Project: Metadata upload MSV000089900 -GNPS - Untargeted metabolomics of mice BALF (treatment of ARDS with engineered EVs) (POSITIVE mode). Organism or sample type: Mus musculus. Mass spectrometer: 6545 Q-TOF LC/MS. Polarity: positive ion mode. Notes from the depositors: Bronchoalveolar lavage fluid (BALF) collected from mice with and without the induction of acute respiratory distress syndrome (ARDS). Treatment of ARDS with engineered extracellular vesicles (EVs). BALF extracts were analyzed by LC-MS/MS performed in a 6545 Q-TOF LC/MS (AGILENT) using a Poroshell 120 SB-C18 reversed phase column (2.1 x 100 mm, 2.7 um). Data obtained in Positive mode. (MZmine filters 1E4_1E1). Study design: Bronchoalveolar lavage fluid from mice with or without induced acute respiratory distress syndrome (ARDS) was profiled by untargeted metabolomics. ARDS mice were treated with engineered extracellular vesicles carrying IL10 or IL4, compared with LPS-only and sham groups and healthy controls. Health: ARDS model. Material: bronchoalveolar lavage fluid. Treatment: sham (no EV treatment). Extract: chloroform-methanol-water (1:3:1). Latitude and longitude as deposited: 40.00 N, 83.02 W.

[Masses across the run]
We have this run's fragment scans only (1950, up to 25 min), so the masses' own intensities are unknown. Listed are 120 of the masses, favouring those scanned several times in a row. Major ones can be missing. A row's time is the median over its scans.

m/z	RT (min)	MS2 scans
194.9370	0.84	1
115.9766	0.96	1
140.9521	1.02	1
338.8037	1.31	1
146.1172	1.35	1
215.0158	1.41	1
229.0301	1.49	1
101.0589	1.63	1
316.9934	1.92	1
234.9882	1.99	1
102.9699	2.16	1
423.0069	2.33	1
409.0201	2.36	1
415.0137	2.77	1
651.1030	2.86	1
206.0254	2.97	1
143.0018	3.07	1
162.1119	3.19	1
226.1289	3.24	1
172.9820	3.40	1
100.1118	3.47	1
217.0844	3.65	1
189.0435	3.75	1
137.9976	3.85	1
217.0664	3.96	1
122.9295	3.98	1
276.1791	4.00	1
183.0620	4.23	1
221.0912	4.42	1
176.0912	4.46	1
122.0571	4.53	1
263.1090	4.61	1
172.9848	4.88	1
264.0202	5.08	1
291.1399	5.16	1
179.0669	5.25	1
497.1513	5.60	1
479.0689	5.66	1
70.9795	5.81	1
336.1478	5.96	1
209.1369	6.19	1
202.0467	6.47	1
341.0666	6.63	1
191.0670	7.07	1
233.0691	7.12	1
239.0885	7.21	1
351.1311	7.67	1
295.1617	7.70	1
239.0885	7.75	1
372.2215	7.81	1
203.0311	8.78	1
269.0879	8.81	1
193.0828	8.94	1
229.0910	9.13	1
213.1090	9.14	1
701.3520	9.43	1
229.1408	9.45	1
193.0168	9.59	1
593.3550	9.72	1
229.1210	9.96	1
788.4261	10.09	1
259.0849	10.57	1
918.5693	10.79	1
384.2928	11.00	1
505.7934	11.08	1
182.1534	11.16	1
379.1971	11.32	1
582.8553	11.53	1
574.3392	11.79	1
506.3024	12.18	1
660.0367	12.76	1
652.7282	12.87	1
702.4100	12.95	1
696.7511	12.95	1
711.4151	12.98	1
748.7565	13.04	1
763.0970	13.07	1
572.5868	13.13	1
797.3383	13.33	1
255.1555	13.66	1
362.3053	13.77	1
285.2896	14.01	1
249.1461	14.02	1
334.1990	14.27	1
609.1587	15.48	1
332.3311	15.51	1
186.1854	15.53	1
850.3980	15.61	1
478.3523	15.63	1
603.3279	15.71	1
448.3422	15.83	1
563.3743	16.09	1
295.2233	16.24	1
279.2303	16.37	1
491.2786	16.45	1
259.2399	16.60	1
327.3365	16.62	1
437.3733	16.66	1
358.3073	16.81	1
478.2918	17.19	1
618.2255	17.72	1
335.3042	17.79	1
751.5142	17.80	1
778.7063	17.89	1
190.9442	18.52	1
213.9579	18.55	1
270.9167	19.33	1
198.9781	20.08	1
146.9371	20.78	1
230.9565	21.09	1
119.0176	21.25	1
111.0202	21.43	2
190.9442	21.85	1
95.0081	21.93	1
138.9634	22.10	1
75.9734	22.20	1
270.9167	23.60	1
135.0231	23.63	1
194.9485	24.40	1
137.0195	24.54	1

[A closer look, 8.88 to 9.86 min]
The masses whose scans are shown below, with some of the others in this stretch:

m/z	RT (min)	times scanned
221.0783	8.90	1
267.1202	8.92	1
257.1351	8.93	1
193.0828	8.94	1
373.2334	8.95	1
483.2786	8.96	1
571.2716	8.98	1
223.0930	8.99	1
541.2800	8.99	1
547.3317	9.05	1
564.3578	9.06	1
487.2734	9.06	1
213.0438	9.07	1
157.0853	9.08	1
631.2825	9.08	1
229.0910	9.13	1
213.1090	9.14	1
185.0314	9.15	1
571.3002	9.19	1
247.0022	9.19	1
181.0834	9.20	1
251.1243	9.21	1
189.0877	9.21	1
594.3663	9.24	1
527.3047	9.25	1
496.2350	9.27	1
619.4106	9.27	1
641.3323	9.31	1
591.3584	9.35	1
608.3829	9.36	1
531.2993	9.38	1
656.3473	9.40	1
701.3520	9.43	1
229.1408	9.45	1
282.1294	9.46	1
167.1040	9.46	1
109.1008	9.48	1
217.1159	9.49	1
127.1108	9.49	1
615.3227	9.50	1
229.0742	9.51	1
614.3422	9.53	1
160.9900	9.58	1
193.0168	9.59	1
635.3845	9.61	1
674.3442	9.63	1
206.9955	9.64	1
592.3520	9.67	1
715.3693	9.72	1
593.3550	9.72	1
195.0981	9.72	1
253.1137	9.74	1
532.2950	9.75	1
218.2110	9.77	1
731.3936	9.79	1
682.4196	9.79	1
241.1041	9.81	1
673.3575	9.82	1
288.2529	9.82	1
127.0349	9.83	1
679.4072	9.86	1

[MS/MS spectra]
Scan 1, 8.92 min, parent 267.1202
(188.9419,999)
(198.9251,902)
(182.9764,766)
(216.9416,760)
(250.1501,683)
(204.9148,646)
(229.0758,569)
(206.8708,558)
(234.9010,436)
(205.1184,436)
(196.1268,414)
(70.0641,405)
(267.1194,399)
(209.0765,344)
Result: Formula: undetermined. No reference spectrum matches.

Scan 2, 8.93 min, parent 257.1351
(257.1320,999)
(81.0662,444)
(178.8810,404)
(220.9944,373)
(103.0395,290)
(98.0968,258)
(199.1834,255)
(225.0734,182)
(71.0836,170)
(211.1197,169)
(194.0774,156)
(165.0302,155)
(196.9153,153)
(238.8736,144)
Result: Formula: undetermined. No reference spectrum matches.

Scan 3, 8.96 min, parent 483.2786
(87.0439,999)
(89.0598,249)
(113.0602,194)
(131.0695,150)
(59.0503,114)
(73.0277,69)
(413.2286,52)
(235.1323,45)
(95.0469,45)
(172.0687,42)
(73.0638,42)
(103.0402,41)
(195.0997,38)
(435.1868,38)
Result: Ion C22H43O11+, likely [M+H]+ of C22H42O11; structure open.
Annotated peaks:
  73.0277: C3H5O2+
  73.0638: C4H9O+
  87.0439: C4H7O2+
  89.0598: C4H9O2+
  113.0602: C6H9O2+
  131.0695: C6H11O3+
  235.1323: C14H19O3+

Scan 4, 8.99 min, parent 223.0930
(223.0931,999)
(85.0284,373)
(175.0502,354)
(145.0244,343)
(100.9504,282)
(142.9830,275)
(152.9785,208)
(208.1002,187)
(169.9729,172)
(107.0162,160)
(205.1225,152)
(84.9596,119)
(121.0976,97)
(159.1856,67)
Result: Formula: undetermined. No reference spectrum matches.

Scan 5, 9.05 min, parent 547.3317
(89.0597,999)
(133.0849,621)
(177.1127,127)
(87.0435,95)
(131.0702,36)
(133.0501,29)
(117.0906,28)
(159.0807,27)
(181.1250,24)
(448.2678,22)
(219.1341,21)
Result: Likely dodecaethylene glycol, OCCOCCOCCOCCOCCOCCOCCOCCOCCOCCOCCOCCO or a close isomer (C24H50O13, [M+H]+). Class: Organooxygen compounds.
Chance of each structure for C24H50O13 [M+H]+:
  dodecaethylene glycol, OCCOCCOCCOCCOCCOCCOCCOCCOCCOCCOCCOCCO (41%)
  something else (59%)
Annotated peaks:
  87.0435: C4H7O2+
  89.0597: C4H9O2+
  133.0849: C6H13O3+

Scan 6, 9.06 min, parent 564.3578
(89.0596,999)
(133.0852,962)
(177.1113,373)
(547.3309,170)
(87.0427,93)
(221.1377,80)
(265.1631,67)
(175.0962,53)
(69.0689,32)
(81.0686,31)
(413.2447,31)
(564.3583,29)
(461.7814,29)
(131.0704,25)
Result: Appears at about the same time as scan 5, and the two masses fit one molecule, C24H50O13, as [M+H]+ there and [M+NH4]+ here. [M+NH4]+ of C24H50O13. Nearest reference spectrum dodecaethylene glycol, OCCOCCOCCOCCOCCOCCOCCOCCOCCOCCOCCOCCO; the fit is partial, so an isomer is as likely. (Organooxygen compounds).
Annotated peaks:
  87.0427: C4H7O2+
  89.0596: C4H9O2+
  131.0704: C6H11O3+
  133.0852: C6H13O3+
  175.0962: C8H15O4+
  177.1113: C8H17O4+
  221.1377: C10H21O5+
  265.1631: C12H25O6+
  547.3309: C24H51O13+ (loss of NH3)
  564.3583: C24H54NO13+ precursor

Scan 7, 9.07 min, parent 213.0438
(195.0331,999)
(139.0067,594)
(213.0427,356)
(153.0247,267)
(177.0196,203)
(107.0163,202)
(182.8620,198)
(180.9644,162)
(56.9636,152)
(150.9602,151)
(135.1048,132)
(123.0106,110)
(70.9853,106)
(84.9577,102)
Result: Mass differences fit H2O to 195.0331. Tentative formulas, best first: C7H9N4O2S+, score 0.10. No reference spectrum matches.

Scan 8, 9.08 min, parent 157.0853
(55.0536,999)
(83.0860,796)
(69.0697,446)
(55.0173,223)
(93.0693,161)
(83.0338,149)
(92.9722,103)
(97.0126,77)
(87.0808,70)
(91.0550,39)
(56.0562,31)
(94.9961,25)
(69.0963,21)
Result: Ion formula C8H13O3+; adduct and structure open.
Annotated peaks:
  55.0173: C3H3O+
  55.0536: C4H7+
  69.0697: C5H9+ (loss of C3H4O3)
  83.0860: C6H11+ (loss of C2H2O3)
  87.0808: C5H11O+ (loss of C3H2O2)
  93.0693: C7H9+ (loss of CH2O2 + H2O)

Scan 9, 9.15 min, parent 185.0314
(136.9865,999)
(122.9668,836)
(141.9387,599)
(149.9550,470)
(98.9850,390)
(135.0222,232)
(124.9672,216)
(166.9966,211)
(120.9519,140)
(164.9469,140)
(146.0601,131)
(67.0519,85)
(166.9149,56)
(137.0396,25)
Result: Tentative composition C8H6N2NaO2+. This ion alone may not settle the call. Much of the strong signal is not assigned to this ion.

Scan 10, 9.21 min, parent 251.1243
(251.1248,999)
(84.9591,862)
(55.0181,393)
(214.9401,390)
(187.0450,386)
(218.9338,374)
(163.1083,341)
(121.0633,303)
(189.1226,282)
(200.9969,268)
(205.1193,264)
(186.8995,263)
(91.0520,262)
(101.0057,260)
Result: Mass differences fit CH2O2 to 205.1193. Formula: undetermined. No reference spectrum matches.

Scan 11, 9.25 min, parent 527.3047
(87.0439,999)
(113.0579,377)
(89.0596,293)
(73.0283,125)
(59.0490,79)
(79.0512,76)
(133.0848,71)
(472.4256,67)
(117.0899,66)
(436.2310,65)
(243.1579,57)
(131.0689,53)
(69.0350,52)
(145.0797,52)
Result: Tentative composition C24H47O12+.
Chance of each structure for C24H46O12 [M+H]+:
  C=C(C)C(=O)OCCOCCOCCOCCOCCOCCOCCOCCOCCOCCO (7%)
  C#COCCOCCOCCOCCOCCOCCOCCOCCOCCOCCOCCO (4%)
  something else (89%)
Annotated peaks:
  59.0490: C3H7O+
  73.0283: C3H5O2+
  87.0439: C4H7O2+
  89.0596: C4H9O2+
  117.0899: C6H13O2+
  131.0689: C6H11O3+
  133.0848: C6H13O3+
  243.1579: C13H23O4+

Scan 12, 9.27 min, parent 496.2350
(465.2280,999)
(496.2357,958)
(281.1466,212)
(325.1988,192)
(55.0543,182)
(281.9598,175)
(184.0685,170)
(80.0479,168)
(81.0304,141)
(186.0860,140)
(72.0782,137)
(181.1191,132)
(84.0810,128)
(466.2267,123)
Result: Formula: undetermined. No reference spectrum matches.

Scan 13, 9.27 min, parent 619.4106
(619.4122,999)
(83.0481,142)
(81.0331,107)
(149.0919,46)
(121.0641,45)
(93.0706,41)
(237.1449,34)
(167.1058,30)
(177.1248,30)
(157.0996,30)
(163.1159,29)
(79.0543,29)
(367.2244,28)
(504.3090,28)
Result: Formula: undetermined. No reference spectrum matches.

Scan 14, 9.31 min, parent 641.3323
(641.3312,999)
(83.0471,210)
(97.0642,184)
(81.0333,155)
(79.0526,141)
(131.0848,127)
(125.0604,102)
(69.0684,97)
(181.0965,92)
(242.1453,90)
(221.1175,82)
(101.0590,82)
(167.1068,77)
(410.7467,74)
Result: Formula: undetermined. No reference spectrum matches.

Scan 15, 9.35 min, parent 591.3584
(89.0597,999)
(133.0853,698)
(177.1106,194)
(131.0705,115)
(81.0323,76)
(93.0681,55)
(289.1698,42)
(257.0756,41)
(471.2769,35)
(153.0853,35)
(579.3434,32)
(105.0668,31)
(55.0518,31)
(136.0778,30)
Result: Level 3: C26H54O14 | [M+H]+ | HO-PEG13-OH or isomer | OCCOCCOCCOCCOCCOCCOCCOCCOCCOCCOCCOCCOCCO.
Annotated peaks:
  89.0597: C4H9O2+
  131.0705: C6H11O3+
  133.0853: C6H13O3+
  177.1106: C8H17O4+

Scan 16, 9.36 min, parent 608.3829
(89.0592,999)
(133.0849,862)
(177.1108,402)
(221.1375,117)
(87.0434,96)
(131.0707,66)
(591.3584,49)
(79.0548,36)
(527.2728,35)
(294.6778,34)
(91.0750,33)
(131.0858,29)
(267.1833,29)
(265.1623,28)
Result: Comes out with scan 15, and the two masses fit one molecule, C26H54O14, as [M+H]+ there and [M+NH4]+ here. C26H54O14, [M+NH4]+: HO-PEG13-OH or an isomer (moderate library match). OCCOCCOCCOCCOCCOCCOCCOCCOCCOCCOCCOCCOCCO.
Annotated peaks:
  87.0434: C4H7O2+
  89.0592: C4H9O2+
  133.0849: C6H13O3+
  177.1108: C8H17O4+
  221.1375: C10H21O5+
  265.1623: C12H25O6+

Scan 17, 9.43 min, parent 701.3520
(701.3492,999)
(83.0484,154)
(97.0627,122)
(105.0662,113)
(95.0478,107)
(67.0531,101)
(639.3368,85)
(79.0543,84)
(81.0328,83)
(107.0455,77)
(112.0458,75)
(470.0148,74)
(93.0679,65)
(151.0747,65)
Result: Formula: undetermined. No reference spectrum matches.

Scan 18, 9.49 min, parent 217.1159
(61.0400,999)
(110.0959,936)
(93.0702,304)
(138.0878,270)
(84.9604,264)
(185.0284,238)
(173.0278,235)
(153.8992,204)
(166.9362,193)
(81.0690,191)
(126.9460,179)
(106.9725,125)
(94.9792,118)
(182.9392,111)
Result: Formula: undetermined. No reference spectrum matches.

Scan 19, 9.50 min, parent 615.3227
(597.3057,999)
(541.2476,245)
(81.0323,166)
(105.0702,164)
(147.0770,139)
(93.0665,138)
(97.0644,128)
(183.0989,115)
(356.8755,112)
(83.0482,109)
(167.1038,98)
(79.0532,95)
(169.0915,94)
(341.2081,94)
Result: Formula: undetermined. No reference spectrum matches.

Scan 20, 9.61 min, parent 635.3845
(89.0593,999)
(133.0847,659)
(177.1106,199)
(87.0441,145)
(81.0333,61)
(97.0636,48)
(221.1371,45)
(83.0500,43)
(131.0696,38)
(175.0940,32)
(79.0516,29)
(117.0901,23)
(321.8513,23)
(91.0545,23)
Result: Likely HO-PEG14-OH, OCCOCCOCCOCCOCCOCCOCCOCCOCCOCCOCCOCCOCCOCCO (C28H58O15, [M+H]+). Class: Organooxygen compounds.
Chance of each structure for C28H58O15 [M+H]+:
  HO-PEG14-OH, OCCOCCOCCOCCOCCOCCOCCOCCOCCOCCOCCOCCOCCOCCO (80%)
  something else (20%)
Annotated peaks:
  81.0333: C5H5O+
  87.0441: C4H7O2+
  89.0593: C4H9O2+ (piece *CCOCCO)
  97.0636: C6H9O+
  133.0847: C6H13O3+ (piece *CCOCCOCCO)
  177.1106: C8H17O4+ (piece *CCOCCOCCOCCO)
  221.1371: C10H21O5+ (piece *CCOCCOCCOCCOCCO)

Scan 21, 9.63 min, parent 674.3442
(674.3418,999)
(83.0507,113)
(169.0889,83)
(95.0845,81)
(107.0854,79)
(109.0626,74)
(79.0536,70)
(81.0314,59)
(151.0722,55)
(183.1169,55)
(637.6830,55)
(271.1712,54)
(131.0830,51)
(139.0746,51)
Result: Formula: undetermined. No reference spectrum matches.

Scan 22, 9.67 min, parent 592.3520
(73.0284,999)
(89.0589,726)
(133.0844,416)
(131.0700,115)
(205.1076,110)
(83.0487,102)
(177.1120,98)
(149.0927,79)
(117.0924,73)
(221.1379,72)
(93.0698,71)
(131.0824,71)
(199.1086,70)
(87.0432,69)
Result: Ion C25H54NO14+, likely [M+NH4]+ of C25H50O14; structure open. Class: Carboxylic acids and derivatives.
Chance of each structure for C25H50O14 [M+NH4]+:
  O=COCCOCCOCCOCCOCCOCCOCCOCCOCCOCCOCCOCCO (in silico) (19%)
  COC(=O)COCCOCCOCCOCCOCCOCCOCCOCCOCCOCCOCCO (5%)
  O=C(O)CCOCCOCCOCCOCCOCCOCCOCCOCCOCCOCCOCCO (4%)
  something else (72%)
Annotated peaks:
  73.0284: C3H5O2+
  83.0487: C5H7O+
  87.0432: C4H7O2+
  89.0589: C4H9O2+
  93.0698: C7H9+
  131.0700: C6H11O3+
  133.0844: C6H13O3+
  177.1120: C8H17O4+
  205.1076: C9H17O5+
  221.1379: C10H21O5+

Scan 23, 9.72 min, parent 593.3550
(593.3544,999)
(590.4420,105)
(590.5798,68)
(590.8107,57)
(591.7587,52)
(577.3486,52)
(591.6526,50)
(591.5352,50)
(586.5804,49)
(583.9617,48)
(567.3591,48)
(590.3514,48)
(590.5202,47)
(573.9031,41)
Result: Tentative composition C25H54NO14+. The selected precursor is its M+1 isotope peak.

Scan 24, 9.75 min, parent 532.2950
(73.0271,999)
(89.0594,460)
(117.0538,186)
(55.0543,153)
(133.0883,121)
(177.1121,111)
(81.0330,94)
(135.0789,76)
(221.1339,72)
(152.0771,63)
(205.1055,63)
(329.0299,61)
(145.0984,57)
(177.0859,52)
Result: [M+NH4]+ of C22H42O13; best candidate, uncertain: O=C(O)CCOCCOCCOCCOCCOCCOCCOCCOCCOCCC(=O)O.
Chance of each structure for C22H42O13 [M+NH4]+:
  O=C(O)CCOCCOCCOCCOCCOCCOCCOCCOCCOCCC(=O)O (68%)
  something else (32%)
Annotated peaks:
  55.0543: C4H7+
  73.0271: C3H5O2+
  81.0330: C5H5O+
  89.0594: C4H9O2+
  117.0538: C5H9O3+
  135.0789: C9H11O+
  177.1121: C8H17O4+
  205.1055: C9H17O5+

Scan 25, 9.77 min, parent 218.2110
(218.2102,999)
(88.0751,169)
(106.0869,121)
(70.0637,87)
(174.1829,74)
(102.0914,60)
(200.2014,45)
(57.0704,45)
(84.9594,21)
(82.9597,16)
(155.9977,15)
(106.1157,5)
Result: [M+H]+ of C12H27NO2; best candidate, uncertain: 2-[2-hydroxyethyl(octyl)amino]ethanol, CCCCCCCCN(CCO)CCO. Class: Organonitrogen compounds.
Chance of each structure:
  2-[2-hydroxyethyl(octyl)amino]ethanol, CCCCCCCCN(CCO)CCO as [M+H]+ (58%)
  Dodecanoic acid, CCCCCCCCCCCC(=O)O as [M+NH4]+ (7%)
  something else (35%)
Annotated peaks:
  57.0704: C4H9+
  88.0751: C4H10NO+
  102.0914: C5H12NO+
  106.0869: C4H12NO2+
  200.2014: C12H26NO+ (loss of H2O)
  218.2102: C12H28NO2+ precursor

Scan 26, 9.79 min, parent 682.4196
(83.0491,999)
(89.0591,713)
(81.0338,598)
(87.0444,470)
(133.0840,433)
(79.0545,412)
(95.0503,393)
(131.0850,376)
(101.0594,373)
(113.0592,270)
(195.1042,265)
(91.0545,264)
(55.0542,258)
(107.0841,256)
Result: Tentative composition C29H64NO16+. This spectrum alone may not be enough to confirm it.
Annotated peaks:
  55.0542: C4H7+
  79.0545: C6H7+
  81.0338: C5H5O+
  83.0491: C5H7O+
  87.0444: C4H7O2+
  89.0591: C4H9O2+
  91.0545: C7H7+
  101.0594: C5H9O2+
  107.0841: C8H11+
  113.0592: C6H9O2+
  131.0850: C10H11+
  195.1042: C14H13N+•

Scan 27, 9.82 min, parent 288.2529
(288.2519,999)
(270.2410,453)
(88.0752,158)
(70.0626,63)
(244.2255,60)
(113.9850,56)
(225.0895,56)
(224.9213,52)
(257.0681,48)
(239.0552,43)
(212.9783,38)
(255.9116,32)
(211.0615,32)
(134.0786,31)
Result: Ion C16H34NO3+, likely [M+H]+ of C16H33NO3; structure open.
Chance of each structure for C16H33NO3 [M+H]+:
  Lauryl diethanolamide, CCCCCCCCCCCC(=O)N(CCO)CCO (7%)
  N-(1,3-dihydroxybutan-2-yl)dodecanamide, CCCCCCCCCCCC(=O)NC(CO)C(C)O (5%)
  something else (88%)
Annotated peaks:
  88.0752: C4H10NO+
  244.2255: C14H30NO2+ (loss of C2H4O)
  270.2410: C16H32NO2+ (loss of H2O)
  288.2519: C16H34NO3+ precursor

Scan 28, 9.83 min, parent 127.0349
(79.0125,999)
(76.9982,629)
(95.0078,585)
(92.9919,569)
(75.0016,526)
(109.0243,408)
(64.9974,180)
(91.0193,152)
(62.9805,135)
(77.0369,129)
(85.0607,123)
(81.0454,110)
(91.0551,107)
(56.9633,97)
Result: Probably not a sample metabolite as such: magnesium adduct ion, MgC3H7N2O2+. A better scan would help confirm this.

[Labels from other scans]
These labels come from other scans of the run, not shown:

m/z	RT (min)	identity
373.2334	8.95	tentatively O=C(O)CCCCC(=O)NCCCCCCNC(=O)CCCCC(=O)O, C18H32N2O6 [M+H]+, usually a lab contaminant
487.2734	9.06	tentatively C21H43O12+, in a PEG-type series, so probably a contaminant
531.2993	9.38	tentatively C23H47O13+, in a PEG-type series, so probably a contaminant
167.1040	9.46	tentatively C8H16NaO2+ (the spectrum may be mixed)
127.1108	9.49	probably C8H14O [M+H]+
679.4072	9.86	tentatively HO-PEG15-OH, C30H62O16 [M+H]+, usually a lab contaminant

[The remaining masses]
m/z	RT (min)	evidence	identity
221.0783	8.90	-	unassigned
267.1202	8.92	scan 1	unassigned
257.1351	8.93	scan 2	unassigned
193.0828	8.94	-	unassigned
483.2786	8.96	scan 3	probably C22H42O11 [M+H]+
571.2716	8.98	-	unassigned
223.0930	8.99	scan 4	unassigned
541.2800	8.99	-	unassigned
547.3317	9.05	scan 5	likely dodecaethylene glycol or an isomer, C24H50O13 [M+H]+, usually a lab contaminant
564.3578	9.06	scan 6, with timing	probably [M+NH4]+ of the molecule that gives 547.3317 (likely dodecaethylene glycol or an isomer), usually a lab contaminant
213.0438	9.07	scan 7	unassigned
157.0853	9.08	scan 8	C8H13O3+
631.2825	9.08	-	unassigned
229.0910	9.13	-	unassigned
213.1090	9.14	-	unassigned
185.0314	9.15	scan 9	tentatively C8H6N2NaO2+ (the spectrum may be mixed)
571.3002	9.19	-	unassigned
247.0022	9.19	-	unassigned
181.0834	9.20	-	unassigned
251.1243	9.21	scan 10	unassigned
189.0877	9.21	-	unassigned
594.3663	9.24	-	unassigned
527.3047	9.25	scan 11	tentatively C24H47O12+
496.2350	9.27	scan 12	unassigned
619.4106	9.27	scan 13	unassigned
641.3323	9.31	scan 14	unassigned
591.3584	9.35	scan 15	tentatively HO-PEG13-OH or an isomer, C26H54O14 [M+H]+, usually a lab contaminant
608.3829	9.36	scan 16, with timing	probably [M+NH4]+ of the molecule that gives 591.3584 (tentatively HO-PEG13-OH or an isomer), usually a lab contaminant
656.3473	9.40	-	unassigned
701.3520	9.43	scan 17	unassigned
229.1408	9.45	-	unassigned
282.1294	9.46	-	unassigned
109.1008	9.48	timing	probably [M+H-H2O]+ of the molecule that gives 127.1108 (C8H14O)
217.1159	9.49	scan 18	unassigned
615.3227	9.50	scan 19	unassigned
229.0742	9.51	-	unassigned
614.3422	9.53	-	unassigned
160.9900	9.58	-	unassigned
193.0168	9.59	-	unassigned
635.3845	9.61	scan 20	likely HO-PEG14-OH, C28H58O15 [M+H]+, usually a lab contaminant
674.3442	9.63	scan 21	unassigned
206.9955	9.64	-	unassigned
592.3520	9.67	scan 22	probably C25H50O14 [M+NH4]+
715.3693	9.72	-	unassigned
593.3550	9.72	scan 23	perhaps an isotope peak of C25H54NO14+
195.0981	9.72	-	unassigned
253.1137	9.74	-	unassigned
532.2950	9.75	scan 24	tentatively O=C(O)CCOCCOCCOCCOCCOCCOCCOCCOCCOCCC(=O)O, C22H42O13 [M+NH4]+, usually a lab contaminant
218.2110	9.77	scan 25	tentatively 2-[2-hydroxyethyl(octyl)amino]ethanol, C12H27NO2 [M+H]+, usually a lab contaminant
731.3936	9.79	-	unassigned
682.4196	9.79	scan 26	tentatively C29H64NO16+
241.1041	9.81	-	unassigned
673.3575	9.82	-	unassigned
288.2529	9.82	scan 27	probably C16H33NO3 [M+H]+
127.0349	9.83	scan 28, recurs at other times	probably a magnesium adduct ion (perhaps background, or a peak's tail)

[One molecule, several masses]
- At 9.05 min, 2 masses probably come from one molecule, likely dodecaethylene glycol or an isomer (C24H50O13), usually a lab contaminant: 547.3317 [M+H]+ and 564.3578 [M+NH4]+.
- At 9.35 min, 2 masses probably come from one molecule, tentatively HO-PEG13-OH or an isomer (C26H54O14), usually a lab contaminant: 591.3584 [M+H]+ and 608.3829 [M+NH4]+.
- At 9.49 min, 2 masses probably come from one molecule, C8H14O: 127.1108 [M+H]+ and 109.1008 [M+H-H2O]+.